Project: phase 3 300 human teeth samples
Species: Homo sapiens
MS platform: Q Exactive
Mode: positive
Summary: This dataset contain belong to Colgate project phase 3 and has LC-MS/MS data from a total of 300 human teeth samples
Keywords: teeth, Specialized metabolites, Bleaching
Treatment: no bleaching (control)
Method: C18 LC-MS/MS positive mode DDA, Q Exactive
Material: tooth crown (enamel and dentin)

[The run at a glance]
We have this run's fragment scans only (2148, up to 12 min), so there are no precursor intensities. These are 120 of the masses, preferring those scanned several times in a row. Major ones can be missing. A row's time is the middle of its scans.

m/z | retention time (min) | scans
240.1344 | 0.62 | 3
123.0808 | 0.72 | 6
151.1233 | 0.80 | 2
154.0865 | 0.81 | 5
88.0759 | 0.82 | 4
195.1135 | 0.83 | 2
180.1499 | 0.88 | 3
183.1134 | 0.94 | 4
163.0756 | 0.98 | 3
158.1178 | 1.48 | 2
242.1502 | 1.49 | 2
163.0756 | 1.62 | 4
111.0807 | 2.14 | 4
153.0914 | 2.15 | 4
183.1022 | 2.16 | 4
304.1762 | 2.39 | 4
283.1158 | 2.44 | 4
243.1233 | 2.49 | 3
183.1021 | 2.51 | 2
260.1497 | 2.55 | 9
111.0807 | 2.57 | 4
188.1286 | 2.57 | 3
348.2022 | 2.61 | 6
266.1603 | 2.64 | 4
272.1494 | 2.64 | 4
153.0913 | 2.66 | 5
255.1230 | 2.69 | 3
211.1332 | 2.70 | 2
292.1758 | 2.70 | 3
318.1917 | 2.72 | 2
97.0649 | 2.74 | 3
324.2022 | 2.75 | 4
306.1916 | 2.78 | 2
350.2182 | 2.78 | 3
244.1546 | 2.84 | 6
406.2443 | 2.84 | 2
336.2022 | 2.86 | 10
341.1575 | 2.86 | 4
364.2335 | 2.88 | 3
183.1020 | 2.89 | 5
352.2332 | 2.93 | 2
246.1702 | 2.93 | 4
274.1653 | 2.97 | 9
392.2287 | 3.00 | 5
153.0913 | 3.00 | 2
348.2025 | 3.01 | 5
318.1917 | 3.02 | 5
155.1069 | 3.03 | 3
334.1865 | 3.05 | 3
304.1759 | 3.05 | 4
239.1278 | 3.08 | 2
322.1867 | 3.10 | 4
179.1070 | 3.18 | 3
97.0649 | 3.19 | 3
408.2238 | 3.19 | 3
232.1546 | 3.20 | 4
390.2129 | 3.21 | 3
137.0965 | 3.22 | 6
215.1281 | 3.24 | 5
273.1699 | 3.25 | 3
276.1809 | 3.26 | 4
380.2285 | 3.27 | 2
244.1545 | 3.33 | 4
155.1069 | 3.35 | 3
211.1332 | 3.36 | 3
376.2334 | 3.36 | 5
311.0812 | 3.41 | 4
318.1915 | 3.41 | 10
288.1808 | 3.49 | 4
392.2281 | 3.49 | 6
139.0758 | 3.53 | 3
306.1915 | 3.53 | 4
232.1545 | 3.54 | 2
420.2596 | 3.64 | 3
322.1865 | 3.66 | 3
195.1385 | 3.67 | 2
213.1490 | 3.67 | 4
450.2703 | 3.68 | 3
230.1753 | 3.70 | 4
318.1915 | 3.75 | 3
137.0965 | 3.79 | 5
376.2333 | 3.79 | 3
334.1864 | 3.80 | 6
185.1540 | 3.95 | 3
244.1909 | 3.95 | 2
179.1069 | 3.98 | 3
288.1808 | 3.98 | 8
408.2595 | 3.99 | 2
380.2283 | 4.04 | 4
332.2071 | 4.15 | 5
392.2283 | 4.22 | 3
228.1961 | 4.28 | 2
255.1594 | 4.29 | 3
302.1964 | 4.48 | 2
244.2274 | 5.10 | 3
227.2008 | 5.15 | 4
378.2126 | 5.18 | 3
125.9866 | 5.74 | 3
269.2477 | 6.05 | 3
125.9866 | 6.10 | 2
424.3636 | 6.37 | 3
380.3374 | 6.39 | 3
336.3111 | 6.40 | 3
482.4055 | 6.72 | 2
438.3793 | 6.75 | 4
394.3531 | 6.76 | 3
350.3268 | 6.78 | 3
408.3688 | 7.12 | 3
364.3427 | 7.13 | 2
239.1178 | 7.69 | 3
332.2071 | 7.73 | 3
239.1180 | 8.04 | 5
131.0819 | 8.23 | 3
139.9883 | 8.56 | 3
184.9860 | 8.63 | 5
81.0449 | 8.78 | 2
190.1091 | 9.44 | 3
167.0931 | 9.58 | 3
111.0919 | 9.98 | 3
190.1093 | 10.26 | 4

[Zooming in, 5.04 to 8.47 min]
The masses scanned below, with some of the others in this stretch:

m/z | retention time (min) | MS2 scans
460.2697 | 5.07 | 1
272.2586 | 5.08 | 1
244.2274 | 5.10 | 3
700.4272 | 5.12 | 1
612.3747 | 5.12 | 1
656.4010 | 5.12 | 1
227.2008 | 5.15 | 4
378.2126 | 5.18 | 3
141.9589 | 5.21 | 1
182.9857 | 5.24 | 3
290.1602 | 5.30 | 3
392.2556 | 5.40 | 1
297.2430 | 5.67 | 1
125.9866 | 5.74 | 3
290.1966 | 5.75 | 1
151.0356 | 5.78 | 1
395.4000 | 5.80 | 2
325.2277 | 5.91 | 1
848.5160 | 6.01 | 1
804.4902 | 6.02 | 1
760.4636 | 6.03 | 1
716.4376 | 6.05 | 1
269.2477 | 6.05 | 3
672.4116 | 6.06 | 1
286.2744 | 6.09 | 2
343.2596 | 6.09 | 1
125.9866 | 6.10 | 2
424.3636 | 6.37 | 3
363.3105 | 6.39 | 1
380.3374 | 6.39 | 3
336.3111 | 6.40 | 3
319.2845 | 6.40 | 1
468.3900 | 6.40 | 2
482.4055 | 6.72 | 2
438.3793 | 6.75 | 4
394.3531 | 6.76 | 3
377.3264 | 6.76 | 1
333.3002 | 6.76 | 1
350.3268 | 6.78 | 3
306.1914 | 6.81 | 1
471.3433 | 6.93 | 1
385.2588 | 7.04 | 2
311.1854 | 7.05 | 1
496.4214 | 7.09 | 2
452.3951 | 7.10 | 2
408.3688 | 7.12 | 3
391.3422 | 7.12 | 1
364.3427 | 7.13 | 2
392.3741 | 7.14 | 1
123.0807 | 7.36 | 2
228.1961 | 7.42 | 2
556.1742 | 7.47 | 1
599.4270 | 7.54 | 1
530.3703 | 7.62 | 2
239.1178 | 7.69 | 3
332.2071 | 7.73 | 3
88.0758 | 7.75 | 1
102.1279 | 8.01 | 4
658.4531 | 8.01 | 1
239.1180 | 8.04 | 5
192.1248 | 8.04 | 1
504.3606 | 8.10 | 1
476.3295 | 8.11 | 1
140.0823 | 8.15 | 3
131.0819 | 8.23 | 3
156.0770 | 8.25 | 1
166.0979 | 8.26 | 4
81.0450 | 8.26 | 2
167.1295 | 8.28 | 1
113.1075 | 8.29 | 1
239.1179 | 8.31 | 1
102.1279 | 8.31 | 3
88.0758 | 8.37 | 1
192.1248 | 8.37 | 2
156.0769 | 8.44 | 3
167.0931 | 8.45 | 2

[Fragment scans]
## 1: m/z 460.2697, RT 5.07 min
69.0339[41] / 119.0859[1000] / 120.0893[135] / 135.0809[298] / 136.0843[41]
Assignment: Low-mass fragments fit 135.0809 C9H11O+, 119.0859 C9H11+. No formula scored well. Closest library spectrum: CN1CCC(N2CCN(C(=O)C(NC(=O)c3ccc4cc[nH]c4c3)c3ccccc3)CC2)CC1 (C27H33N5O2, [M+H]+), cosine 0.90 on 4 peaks; too weak to name it.

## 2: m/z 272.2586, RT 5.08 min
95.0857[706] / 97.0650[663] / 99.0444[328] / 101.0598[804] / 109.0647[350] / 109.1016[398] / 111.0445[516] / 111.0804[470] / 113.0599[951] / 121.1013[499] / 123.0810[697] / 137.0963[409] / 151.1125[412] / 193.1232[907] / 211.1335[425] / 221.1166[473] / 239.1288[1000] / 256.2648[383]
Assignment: Composition C16H34NO2+; not identified further. This scan alone may not settle the call. Confidence 0.98.
Peaks:
95.0857: C7H11+
97.0650: C6H9O+
99.0444: C5H7O2+
101.0598: C5H9O2+ (C11H25N lost)
109.0647: C7H9O+
109.1016: C8H13+
111.0804: C7H11O+
113.0599: C6H9O2+
121.1013: C9H13+
137.0963: C9H13O+

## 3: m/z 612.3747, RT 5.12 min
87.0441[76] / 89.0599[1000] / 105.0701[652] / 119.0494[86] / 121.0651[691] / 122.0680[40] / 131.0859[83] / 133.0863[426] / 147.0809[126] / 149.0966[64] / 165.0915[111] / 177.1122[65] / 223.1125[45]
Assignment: C32H54NO10+; most likely C32H50O10 as [M+NH4]+. No structure assigned. Confidence 0.89.
Peaks:
87.0441: C4H7O2+
89.0599: C4H9O2+
105.0701: C8H9+
119.0494: C8H7O+
121.0651: C8H9O+
131.0859: C10H11+
133.0863: C6H13O3+
147.0809: C10H11O+
149.0966: C10H13O+
165.0915: C10H13O2+
177.1122: C8H17O4+
223.1125: C16H15O+
Chance of each structure for C32H50O10 [M+NH4]+:
9% CC(c1ccccc1)c1ccc(OCCOCCOCCOCCOCCOCCOCCOCCOCCO)cc1 (in silico)
3% OCCOCCOCCOCCOCCOCCOCCOCCOCCOc1ccccc1CCc1ccccc1 (in silico)
88% other

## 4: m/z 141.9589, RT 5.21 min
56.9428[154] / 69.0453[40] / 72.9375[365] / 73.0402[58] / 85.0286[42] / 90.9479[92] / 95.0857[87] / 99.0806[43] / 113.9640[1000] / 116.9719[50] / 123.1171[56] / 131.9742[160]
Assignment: Reads as inorganic or metal-containing ion. Confidence 0.80.

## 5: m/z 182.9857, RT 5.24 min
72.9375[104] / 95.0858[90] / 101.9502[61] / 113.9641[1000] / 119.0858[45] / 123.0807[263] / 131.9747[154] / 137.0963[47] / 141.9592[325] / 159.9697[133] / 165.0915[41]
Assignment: Reads as inorganic or metal-containing ion. Confidence 0.80.

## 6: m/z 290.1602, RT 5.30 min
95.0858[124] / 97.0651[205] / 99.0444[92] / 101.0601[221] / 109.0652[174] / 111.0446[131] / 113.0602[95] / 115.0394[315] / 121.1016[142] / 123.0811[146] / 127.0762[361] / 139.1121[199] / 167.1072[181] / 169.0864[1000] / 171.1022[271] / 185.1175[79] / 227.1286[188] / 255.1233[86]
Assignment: C13H24NO6+; most likely C13H20O6 as [M+NH4]+. No structure assigned. Confidence 0.85.
Peaks:
95.0858: C7H11+ (C6H13NO6 lost)
97.0651: C6H9O+ (C7H15NO5 lost)
99.0444: C5H7O2+ (C8H17NO4 lost)
101.0601: C5H9O2+ (C8H15NO4 lost)
109.0652: C7H9O+ (C6H15NO5 lost)
111.0446: C6H7O2+ (C7H17NO4 lost)
113.0602: C6H9O2+ (C7H15NO4 lost)
115.0394: C5H7O3+ (C8H17NO3 lost)
121.1016: C9H13+ (C4H11NO6 lost)
127.0762: C7H11O2+ (C6H13NO4 lost)
139.1121: C9H15O+ (C4H9NO5 lost)
167.1072: C10H15O2+ (C3H9NO4 lost)
169.0864: C9H13O3+ (C4H11NO3 lost)
171.1022: C9H15O3+ (C4H9NO3 lost)
185.1175: C10H17O3+ (C3H7NO3 lost)
227.1286: C12H19O4+ (CH5NO2 lost)
255.1233: C13H19O5+ (H2O + NH3 lost)

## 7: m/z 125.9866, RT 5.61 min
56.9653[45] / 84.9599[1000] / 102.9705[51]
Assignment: Probably not a sample metabolite as such: calcium adduct ion, CaC3H4NO2+. Confidence 0.65.

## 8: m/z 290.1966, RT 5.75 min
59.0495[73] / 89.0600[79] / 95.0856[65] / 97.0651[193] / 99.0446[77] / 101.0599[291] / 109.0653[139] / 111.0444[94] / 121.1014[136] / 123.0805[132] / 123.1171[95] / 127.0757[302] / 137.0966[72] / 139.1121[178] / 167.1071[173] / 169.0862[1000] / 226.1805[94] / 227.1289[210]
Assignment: C14H28NO5+; most likely C14H24O5 as [M+NH4]+. No structure assigned. Confidence 0.90.
Peaks:
59.0495: C3H7O+
89.0600: C4H9O2+
95.0856: C7H11+ (C7H17NO5 lost)
97.0651: C6H9O+ (C8H19NO4 lost)
99.0446: C5H7O2+ (C9H21NO3 lost)
101.0599: C5H9O2+ (C9H19NO3 lost)
109.0653: C7H9O+
111.0444: C6H7O2+
121.1014: C9H13+
123.1171: C9H15+ (C5H13NO5 lost)
127.0757: C7H11O2+ (C7H17NO3 lost)
137.0966: C9H13O+
139.1121: C9H15O+ (C5H13NO4 lost)
226.1805: C13H24NO2+ (CH2O2 + H2O lost)
227.1289: C12H19O4+

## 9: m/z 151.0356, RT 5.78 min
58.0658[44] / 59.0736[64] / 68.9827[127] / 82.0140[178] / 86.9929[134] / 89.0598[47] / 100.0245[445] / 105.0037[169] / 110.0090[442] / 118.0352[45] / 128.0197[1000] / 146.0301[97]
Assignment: Probably not a sample metabolite as such: magnesium adduct ion, MgC5H7N2O2+. Confidence 0.79.

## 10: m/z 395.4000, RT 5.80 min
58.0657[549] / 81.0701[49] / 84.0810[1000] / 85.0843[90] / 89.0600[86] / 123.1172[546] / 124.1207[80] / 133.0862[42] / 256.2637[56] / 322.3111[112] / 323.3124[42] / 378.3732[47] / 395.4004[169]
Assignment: [M+H]+ of C25H50N2O; a weak lead is N-(2,2,6,6-tetramethylpiperidin-4-yl)hexadecanamide, CCCCCCCCCCCCCCCC(=O)NC1CC(C)(C)NC(C)(C)C1 or something close to it. Confidence 0.70. Class: Fatty Acyls.
Peaks:
58.0657: C3H8N+
81.0701: C6H9+
84.0810: C5H10N+
123.1172: C9H15+
256.2637: C16H34NO+ (C9H17N lost)
322.3111: C21H40NO+ (C4H11N lost)
378.3732: C25H48NO+ (NH3 lost)
395.4004: C25H51N2O+ precursor

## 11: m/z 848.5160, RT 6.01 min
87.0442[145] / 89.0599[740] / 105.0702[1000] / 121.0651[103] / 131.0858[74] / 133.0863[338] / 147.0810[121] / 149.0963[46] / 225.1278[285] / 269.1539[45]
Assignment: C46H74NO13+; most likely C46H70O13 as [M+NH4]+. No structure assigned. Confidence 0.72.
Peaks:
87.0442: C4H7O2+
105.0702: C8H9+
121.0651: C8H9O+
131.0858: C10H11+
147.0810: C10H11O+
149.0963: C10H13O+
225.1278: C16H17O+
269.1539: C18H21O2+
Chance of each structure for C46H70O13 [M+NH4]+:
11% CC(OCCOCCOCCOCCOCCOCCOCCOCCOCCOCCOCCOCCOc1ccc(C(C)c2ccccc2)cc1)c1ccccc1 (in silico)
89% other

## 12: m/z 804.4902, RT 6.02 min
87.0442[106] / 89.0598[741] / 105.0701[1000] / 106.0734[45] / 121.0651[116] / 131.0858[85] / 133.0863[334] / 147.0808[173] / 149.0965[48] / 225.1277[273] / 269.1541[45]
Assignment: C44H70NO12+; most likely C44H66O12 as [M+NH4]+. No structure assigned. Confidence 0.72.
Peaks:
87.0442: C4H7O2+
105.0701: C8H9+
121.0651: C8H9O+
131.0858: C10H11+
147.0808: C10H11O+
149.0965: C10H13O+
225.1277: C16H17O+
269.1541: C18H21O2+

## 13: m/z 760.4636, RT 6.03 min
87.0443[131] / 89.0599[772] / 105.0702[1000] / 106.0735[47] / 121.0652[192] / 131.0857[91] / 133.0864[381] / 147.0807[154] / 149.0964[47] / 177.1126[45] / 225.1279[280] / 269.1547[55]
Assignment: Low-mass fragments fit 133.0864 C6H13O3+, 131.0857 C10H11+, 121.0652 C8H9O+, 105.0702 C8H9+, 89.0599 C4H9O2+, 87.0443 C4H7O2+. No formula scored well. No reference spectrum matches.

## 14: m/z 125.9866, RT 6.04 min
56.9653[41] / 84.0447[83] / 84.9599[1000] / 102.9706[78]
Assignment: Probably not a sample metabolite as such: calcium adduct ion, CaC3H4NO2+. Confidence 0.65.

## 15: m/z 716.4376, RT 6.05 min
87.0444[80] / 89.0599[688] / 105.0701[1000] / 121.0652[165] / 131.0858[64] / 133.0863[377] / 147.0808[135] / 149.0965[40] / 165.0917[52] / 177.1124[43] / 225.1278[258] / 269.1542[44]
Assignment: Ion formula probably C40H62NO10+. Confidence 0.57.
Peaks:
87.0444: C4H7O2+
105.0701: C8H9+
121.0652: C8H9O+
131.0858: C10H11+
147.0808: C10H11O+
149.0965: C10H13O+
165.0917: C10H13O2+
225.1278: C16H17O+
269.1542: C18H21O2+

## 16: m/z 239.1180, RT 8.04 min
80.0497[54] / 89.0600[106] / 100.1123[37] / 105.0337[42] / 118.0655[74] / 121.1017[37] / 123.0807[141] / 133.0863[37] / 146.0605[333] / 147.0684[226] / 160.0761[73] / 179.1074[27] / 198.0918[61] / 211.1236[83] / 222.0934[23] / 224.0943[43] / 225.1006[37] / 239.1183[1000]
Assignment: C15H15N2O+; most likely C15H14N2O as [M+H]+. No structure assigned. This scan alone may not settle the call. Confidence 0.86.
Peaks:
80.0497: C5H6N+ (C10H9NO lost)
105.0337: C7H5O+ (C8H10N2 lost)
118.0655: C8H8N+ (C7H7NO lost)
146.0605: C9H8NO+ (C6H7N lost)
147.0684: C9H9NO+•
160.0761: C10H10NO+ (C5H5N lost)
198.0918: C13H12NO+ (C2H3N lost)
211.1236: C14H15N2+ (CO lost)
224.0943: C14H12N2O+•
239.1183: C15H15N2O+ precursor
Chance of each structure for C15H14N2O [M+H]+:
9% 1-methyl-3-(pyridin-4-ylmethyl)-3H-indol-2-one, CN1C(=O)C(Cc2ccncc2)c2ccccc21
3% 1-methyl-3-(pyridin-3-ylmethyl)-3H-indol-2-one, CN1C(=O)C(Cc2cccnc2)c2ccccc21
88% other

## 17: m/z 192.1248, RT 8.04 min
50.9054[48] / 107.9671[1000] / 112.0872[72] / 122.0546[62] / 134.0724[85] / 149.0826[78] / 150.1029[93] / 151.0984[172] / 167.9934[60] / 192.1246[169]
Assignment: Composition C9H14N5+; not identified further. This scan alone may not settle the call. Much of the strong signal is not assigned to this ion.

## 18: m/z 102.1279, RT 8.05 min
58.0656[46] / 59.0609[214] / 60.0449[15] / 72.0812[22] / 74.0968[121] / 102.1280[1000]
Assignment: Composition C6H16N+; not identified further.

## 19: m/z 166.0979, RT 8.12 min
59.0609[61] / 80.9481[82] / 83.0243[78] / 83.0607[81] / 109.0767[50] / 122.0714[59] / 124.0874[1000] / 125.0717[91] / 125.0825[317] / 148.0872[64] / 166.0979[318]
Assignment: C8H12N3O+; most likely C8H11N3O as [M+H]+. No structure assigned. Confidence 0.88.
Peaks:
59.0609: C2H7N2+ (C6H5NO lost)
83.0243: C3H3N2O+ (C5H9N lost)
83.0607: C4H7N2+ (C4H5NO lost)
109.0767: C6H9N2+ (C2H3NO lost)
122.0714: C6H8N3+ (C2H4O lost)
124.0874: C6H10N3+ (C2H2O lost)
125.0717: C6H9N2O+ (C2H3N lost)
148.0872: C8H10N3+ (H2O lost)
166.0979: C8H12N3O+ precursor
Chance of each structure for C8H11N3O [M+H]+:
9% N-(2,5-dimethylpyrimidin-4-yl)acetamide, CC(=O)Nc1nc(C)ncc1C (in silico)
4% CC(=O)Nc1cnc(C)nc1C (in silico)
4% CC(=O)Nc1nc(C)cnc1C (in silico)
83% other

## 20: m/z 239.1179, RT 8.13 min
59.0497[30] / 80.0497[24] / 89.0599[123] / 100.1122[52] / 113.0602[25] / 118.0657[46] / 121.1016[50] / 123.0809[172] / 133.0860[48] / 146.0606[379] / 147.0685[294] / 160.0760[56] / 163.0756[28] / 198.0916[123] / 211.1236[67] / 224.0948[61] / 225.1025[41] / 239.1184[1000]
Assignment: Composition C15H15N2O+; not identified further. This scan alone may not settle the call. Confidence 0.94.
Peaks:
59.0497: C3H7O+ (C12H8N2 lost)
80.0497: C5H6N+ (C10H9NO lost)
118.0657: C8H8N+ (C7H7NO lost)
146.0606: C9H8NO+ (C6H7N lost)
147.0685: C9H9NO+•
160.0760: C10H10NO+ (C5H5N lost)
198.0916: C13H12NO+ (C2H3N lost)
211.1236: C14H15N2+ (CO lost)
224.0948: C14H12N2O+•
225.1025: C14H13N2O+ (CH2 lost)
239.1184: C15H15N2O+ precursor

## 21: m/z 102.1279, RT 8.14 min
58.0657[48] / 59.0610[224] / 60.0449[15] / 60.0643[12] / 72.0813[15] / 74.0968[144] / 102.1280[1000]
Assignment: Composition C6H16N+; not identified further.

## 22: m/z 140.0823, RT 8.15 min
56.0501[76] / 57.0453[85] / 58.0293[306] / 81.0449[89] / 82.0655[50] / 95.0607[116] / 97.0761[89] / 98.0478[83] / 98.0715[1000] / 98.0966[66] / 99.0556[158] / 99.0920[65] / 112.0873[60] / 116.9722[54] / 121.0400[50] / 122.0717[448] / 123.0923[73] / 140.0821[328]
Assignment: C6H10N3O+; most likely C6H9N3O as [M+H]+. No structure assigned. Confidence 0.84.
Peaks:
56.0501: C3H6N+ (C3H4N2O lost)
57.0453: C2H5N2+ (C4H5NO lost)
58.0293: C2H4NO+ (C4H6N2 lost)
81.0449: C4H5N2+ (C2H5NO lost)
82.0655: C5H8N+ (CH2N2O lost)
95.0607: C5H7N2+ (CH3NO lost)
97.0761: C5H9N2+ (HNCO lost)
98.0715: C4H8N3+ (C2H2O lost)
99.0556: C4H7N2O+ (C2H3N lost)
112.0873: C5H10N3+ (CO lost)
122.0717: C6H8N3+ (H2O lost)
140.0821: C6H10N3O+ precursor

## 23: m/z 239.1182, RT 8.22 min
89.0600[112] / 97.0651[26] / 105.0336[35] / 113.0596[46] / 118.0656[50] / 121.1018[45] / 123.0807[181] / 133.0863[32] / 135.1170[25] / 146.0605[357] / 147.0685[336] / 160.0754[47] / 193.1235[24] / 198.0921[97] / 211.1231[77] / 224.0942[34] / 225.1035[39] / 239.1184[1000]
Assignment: C15H15N2O+; most likely C15H14N2O as [M+H]+. No structure assigned. This scan alone may not settle the call. Confidence 0.86.
Peaks:
97.0651: C6H9O+ (C9H6N2 lost)
105.0336: C7H5O+ (C8H10N2 lost)
118.0656: C8H8N+ (C7H7NO lost)
146.0605: C9H8NO+ (C6H7N lost)
147.0685: C9H9NO+•
160.0754: C10H10NO+ (C5H5N lost)
198.0921: C13H12NO+ (C2H3N lost)
211.1231: C14H15N2+ (CO lost)
225.1035: C14H13N2O+ (CH2 lost)
239.1184: C15H15N2O+ precursor
Chance of each structure for C15H14N2O [M+H]+:
9% 1-methyl-3-(pyridin-4-ylmethyl)-3H-indol-2-one, CN1C(=O)C(Cc2ccncc2)c2ccccc21
3% 1-methyl-3-(pyridin-3-ylmethyl)-3H-indol-2-one, CN1C(=O)C(Cc2cccnc2)c2ccccc21
88% other

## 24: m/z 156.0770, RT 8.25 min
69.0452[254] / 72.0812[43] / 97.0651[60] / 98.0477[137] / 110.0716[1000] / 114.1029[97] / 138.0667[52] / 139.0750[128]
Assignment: Likely histidine, NC(Cc1c[nH]cn1)C(=O)O (C6H9N3O2, [M+H]+). Confidence 0.78.
Peaks:
69.0452: C3H5N2+ (C3H5NO2 lost)
72.0812: C4H10N+ (C2N2O2 lost)
110.0716: C5H8N3+ histidine immonium
138.0667: C6H8N3O+ (H2O lost)
139.0750: C6H9N3O+•
Chance of each structure for C6H9N3O2 [M+H]+:
78% histidine, NC(Cc1c[nH]cn1)C(=O)O
22% other

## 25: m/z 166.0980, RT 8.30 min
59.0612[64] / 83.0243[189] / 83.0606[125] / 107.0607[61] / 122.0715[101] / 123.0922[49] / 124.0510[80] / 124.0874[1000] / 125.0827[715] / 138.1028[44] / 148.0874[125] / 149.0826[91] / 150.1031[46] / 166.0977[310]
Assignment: C8H12N3O+; most likely C8H11N3O as [M+H]+. No structure assigned. Confidence 0.87.
Peaks:
59.0612: C2H7N2+ (C6H5NO lost)
83.0243: C3H3N2O+ (C5H9N lost)
83.0606: C4H7N2+ (C4H5NO lost)
107.0607: C6H7N2+ (C2H5NO lost)
122.0715: C6H8N3+ (C2H4O lost)
124.0510: C5H6N3O+ (C3H6 lost)
124.0874: C6H10N3+ (C2H2O lost)
138.1028: C7H12N3+ (CO lost)
148.0874: C8H10N3+ (H2O lost)
166.0977: C8H12N3O+ precursor
Chance of each structure for C8H11N3O [M+H]+:
9% N-(2,5-dimethylpyrimidin-4-yl)acetamide, CC(=O)Nc1nc(C)ncc1C (in silico)
4% CC(=O)Nc1cnc(C)nc1C (in silico)
4% CC(=O)Nc1nc(C)cnc1C (in silico)
83% other

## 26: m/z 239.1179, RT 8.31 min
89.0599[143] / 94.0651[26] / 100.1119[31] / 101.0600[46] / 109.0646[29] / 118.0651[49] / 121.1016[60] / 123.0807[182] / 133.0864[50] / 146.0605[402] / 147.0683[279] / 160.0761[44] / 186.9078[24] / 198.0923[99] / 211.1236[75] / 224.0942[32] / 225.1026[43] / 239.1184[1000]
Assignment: Ion formula probably C15H15N2O+. This spectrum alone may not be enough to confirm it. Confidence 0.84.
Peaks:
94.0651: C6H8N+ (C9H7NO lost)
109.0646: C7H9O+ (C8H6N2 lost)
118.0651: C8H8N+ (C7H7NO lost)
146.0605: C9H8NO+ (C6H7N lost)
147.0683: C9H9NO+•
160.0761: C10H10NO+ (C5H5N lost)
198.0923: C13H12NO+ (C2H3N lost)
211.1236: C14H15N2+ (CO lost)
225.1026: C14H13N2O+ (CH2 lost)
239.1184: C15H15N2O+ precursor

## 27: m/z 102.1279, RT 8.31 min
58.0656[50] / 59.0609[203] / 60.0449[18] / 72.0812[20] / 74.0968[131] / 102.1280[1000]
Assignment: Composition C6H16N+; not identified further.

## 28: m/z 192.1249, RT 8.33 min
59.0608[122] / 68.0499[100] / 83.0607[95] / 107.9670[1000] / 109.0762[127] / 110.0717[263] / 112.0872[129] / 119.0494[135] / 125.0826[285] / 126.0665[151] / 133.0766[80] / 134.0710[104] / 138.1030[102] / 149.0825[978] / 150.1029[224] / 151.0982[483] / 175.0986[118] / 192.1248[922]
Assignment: Composition C9H14N5+; not identified further. Confidence 0.98.
Peaks:
59.0608: C2H7N2+ (C7H7N3 lost)
68.0499: C4H6N+ (C5H8N4 lost)
83.0607: C4H7N2+ (C5H7N3 lost)
109.0762: C6H9N2+ (C3H5N3 lost)
110.0717: C5H8N3+ (C4H6N2 lost)
112.0872: C5H10N3+ (C4H4N2 lost)
125.0826: C5H9N4+ (C4H5N lost)
133.0766: C8H9N2+ (CH5N3 lost)
134.0710: C7H8N3+ (C2H6N2 lost)
138.1030: C7H12N3+ (C2H2N2 lost)
149.0825: C7H9N4+ (C2H5N lost)
150.1029: C8H12N3+ (CH2N2 lost)
151.0982: C7H11N4+ (C2H3N lost)
175.0986: C9H11N4+ (NH3 lost)
192.1248: C9H14N5+ precursor

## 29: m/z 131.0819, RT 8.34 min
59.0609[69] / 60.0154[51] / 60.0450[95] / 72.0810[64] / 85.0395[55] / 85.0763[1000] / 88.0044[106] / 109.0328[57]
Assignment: C5H11N2O2+; most likely C5H10N2O2 as [M+H]+. No structure assigned. Confidence 0.84. Class: Carboxylic acids and derivatives.
Peaks:
59.0609: C2H7N2+ (C3H4O2 lost)
60.0450: C2H6NO+ (C3H5NO lost)
72.0810: C4H10N+ (CHNO2 lost)
85.0395: C3H5N2O+ (C2H6O lost)
85.0763: C4H9N2+ (CH2O2 lost)
Chance of each structure for C5H10N2O2 [M+H]+:
20% O=C(O)C1CCCNN1
6% 1-amino-l-proline, NN1CCCC1C(=O)O
5% piperazine-2-carboxylic acid, O=C(O)C1CNCCN1
69% other

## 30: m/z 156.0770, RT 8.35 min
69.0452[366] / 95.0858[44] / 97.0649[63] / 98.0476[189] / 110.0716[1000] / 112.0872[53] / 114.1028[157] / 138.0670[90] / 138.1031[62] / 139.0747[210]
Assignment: Likely histidine, NC(Cc1c[nH]cn1)C(=O)O (C6H9N3O2, [M+H]+). Confidence 0.78.
Peaks:
69.0452: C3H5N2+ (C3H5NO2 lost)
110.0716: C5H8N3+ histidine immonium
112.0872: C5H10N3+ (CO2 lost)
138.0670: C6H8N3O+ (H2O lost)
139.0747: C6H9N3O+•
Chance of each structure for C6H9N3O2 [M+H]+:
78% histidine, NC(Cc1c[nH]cn1)C(=O)O
22% other

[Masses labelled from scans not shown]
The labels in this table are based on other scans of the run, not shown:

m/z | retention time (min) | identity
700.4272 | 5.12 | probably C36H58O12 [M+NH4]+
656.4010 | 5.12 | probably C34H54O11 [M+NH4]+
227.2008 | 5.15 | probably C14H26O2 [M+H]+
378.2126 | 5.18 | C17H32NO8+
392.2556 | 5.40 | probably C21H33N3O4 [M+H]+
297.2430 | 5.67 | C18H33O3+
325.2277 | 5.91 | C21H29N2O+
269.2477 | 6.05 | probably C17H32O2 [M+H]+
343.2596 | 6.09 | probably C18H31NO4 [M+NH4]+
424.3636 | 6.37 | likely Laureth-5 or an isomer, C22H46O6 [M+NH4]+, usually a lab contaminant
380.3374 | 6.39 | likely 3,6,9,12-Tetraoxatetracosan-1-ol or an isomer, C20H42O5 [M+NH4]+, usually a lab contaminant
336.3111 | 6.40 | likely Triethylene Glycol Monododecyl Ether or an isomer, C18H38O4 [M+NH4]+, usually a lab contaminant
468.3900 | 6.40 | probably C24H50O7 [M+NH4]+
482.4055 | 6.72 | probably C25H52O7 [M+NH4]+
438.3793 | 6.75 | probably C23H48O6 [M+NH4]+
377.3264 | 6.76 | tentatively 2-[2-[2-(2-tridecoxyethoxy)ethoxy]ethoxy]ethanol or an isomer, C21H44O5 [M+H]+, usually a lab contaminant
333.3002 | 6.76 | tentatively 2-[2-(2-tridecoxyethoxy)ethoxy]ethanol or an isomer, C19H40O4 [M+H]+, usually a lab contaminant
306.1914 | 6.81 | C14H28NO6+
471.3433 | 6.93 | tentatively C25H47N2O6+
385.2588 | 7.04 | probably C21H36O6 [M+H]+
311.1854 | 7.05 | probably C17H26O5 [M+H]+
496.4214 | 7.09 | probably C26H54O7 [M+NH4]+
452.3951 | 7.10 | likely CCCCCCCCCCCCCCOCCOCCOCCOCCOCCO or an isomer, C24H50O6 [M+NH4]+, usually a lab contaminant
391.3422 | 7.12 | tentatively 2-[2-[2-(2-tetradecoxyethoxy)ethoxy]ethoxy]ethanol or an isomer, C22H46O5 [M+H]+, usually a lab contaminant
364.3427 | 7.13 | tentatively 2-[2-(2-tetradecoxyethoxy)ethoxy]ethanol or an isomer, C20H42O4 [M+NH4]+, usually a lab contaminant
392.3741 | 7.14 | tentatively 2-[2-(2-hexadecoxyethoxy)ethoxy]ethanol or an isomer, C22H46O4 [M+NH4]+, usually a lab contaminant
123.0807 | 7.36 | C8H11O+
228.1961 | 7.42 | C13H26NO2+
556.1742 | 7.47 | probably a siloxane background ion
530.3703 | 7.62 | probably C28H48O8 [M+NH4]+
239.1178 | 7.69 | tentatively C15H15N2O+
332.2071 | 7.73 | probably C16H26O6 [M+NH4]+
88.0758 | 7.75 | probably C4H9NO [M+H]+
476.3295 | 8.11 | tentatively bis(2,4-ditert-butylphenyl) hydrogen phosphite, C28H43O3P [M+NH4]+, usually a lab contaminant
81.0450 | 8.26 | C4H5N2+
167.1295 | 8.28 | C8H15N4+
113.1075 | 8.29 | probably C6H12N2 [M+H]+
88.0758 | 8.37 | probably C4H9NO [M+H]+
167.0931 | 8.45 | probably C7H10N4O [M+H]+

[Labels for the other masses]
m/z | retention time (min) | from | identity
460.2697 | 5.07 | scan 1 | unknown
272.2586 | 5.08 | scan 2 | probably C16H34NO2+
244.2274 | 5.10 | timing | probably [M+NH4]+ of the molecule that gives 227.2008 (C14H26O2)
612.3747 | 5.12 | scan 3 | probably C32H50O10 [M+NH4]+
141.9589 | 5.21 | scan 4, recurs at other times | probably an inorganic or metal-containing ion (perhaps background, or a peak's tail)
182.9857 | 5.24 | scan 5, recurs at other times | probably an inorganic or metal-containing ion (perhaps background, or a peak's tail)
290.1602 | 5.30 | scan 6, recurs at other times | probably C13H20O6 [M+NH4]+ (perhaps background, or a peak's tail)
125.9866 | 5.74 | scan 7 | probably a calcium adduct ion
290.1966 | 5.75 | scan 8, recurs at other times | probably C14H24O5 [M+NH4]+ (perhaps background, or a peak's tail)
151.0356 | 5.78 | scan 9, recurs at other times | probably a magnesium adduct ion (perhaps background, or a peak's tail)
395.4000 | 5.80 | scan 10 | tentatively N-(2,2,6,6-tetramethylpiperidin-4-yl)hexadecanamide or an isomer, C25H50N2O [M+H]+, usually a lab contaminant
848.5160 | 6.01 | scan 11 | probably C46H70O13 [M+NH4]+, in a PEG-type series, so probably a contaminant
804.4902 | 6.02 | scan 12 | probably C44H66O12 [M+NH4]+, in a PEG-type series, so probably a contaminant
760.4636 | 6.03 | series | likely a PEG-type polymer or detergent, in a series with steps of C2H4O
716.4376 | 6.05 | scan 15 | tentatively C40H62NO10+, in a PEG-type series, so probably a contaminant
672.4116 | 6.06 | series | likely a PEG-type polymer or detergent, in a series with steps of C2H4O
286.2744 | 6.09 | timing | probably [M+NH4]+ of the molecule that gives 269.2477 (C17H32O2)
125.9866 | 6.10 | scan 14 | probably a calcium adduct ion
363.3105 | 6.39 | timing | probably [M+H]+ of the molecule that gives 380.3374 (likely 3,6,9,12-Tetraoxatetracosan-1-ol or an isomer), usually a lab contaminant
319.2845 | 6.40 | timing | probably [M+H]+ of the molecule that gives 336.3111 (likely Triethylene Glycol Monododecyl Ether or an isomer), usually a lab contaminant
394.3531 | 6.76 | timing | probably [M+NH4]+ of the molecule that gives 377.3264 (C21H44O5), usually a lab contaminant
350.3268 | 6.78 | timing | probably [M+NH4]+ of the molecule that gives 333.3002 (tentatively 2-[2-(2-tridecoxyethoxy)ethoxy]ethanol or an isomer), usually a lab contaminant
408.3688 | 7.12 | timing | probably [M+NH4]+ of the molecule that gives 391.3422 (C22H46O5), usually a lab contaminant
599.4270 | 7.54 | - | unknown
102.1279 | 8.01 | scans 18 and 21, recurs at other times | probably C6H16N+ (perhaps background, or a peak's tail)
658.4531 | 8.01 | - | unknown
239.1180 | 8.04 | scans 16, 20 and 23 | probably C15H14N2O [M+H]+
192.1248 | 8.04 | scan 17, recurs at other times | probably C9H14N5+ (the spectrum may be mixed) (perhaps background, or a peak's tail)
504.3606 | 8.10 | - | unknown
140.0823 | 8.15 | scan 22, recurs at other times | probably C6H9N3O [M+H]+ (perhaps background, or a peak's tail)
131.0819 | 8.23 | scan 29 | probably C5H10N2O2 [M+H]+
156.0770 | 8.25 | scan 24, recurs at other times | likely histidine, C6H9N3O2 [M+H]+ (perhaps background, or a peak's tail)
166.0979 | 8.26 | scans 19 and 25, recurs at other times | probably C8H11N3O [M+H]+ (perhaps background, or a peak's tail)
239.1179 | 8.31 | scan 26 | tentatively C15H15N2O+
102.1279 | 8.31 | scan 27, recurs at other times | probably C6H16N+ (perhaps background, or a peak's tail)
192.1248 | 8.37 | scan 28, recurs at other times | C9H14N5+ (perhaps background, or a peak's tail)
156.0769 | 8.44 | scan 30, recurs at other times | likely histidine, C6H9N3O2 [M+H]+ (perhaps background, or a peak's tail)

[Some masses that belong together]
- At 5.15 min, 2 masses probably come from one molecule, C14H26O2: 227.2008 [M+H]+ and 244.2274 [M+NH4]+.
- At 6.05 min, 2 masses probably come from one molecule, C17H32O2: 269.2477 [M+H]+ and 286.2744 [M+NH4]+.
- At 6.39 min, 2 masses probably come from one molecule, likely 3,6,9,12-Tetraoxatetracosan-1-ol or an isomer (C20H42O5), usually a lab contaminant: 380.3374 [M+NH4]+ and 363.3105 [M+H]+.
- At 6.40 min, 2 masses probably come from one molecule, likely Triethylene Glycol Monododecyl Ether or an isomer (C18H38O4), usually a lab contaminant: 336.3111 [M+NH4]+ and 319.2845 [M+H]+.
- At 6.76 min, 2 masses probably come from one molecule, tentatively 2-[2-[2-(2-tridecoxyethoxy)ethoxy]ethoxy]ethanol or an isomer (C21H44O5), usually a lab contaminant: 377.3264 [M+H]+ and 394.3531 [M+NH4]+.
- At 6.76 min, 2 masses probably come from one molecule, tentatively 2-[2-(2-tridecoxyethoxy)ethoxy]ethanol or an isomer (C19H40O4), usually a lab contaminant: 333.3002 [M+H]+ and 350.3268 [M+NH4]+.
- At 7.12 min, 2 masses probably come from one molecule, tentatively 2-[2-[2-(2-tetradecoxyethoxy)ethoxy]ethoxy]ethanol or an isomer (C22H46O5), usually a lab contaminant: 391.3422 [M+H]+ and 408.3688 [M+NH4]+.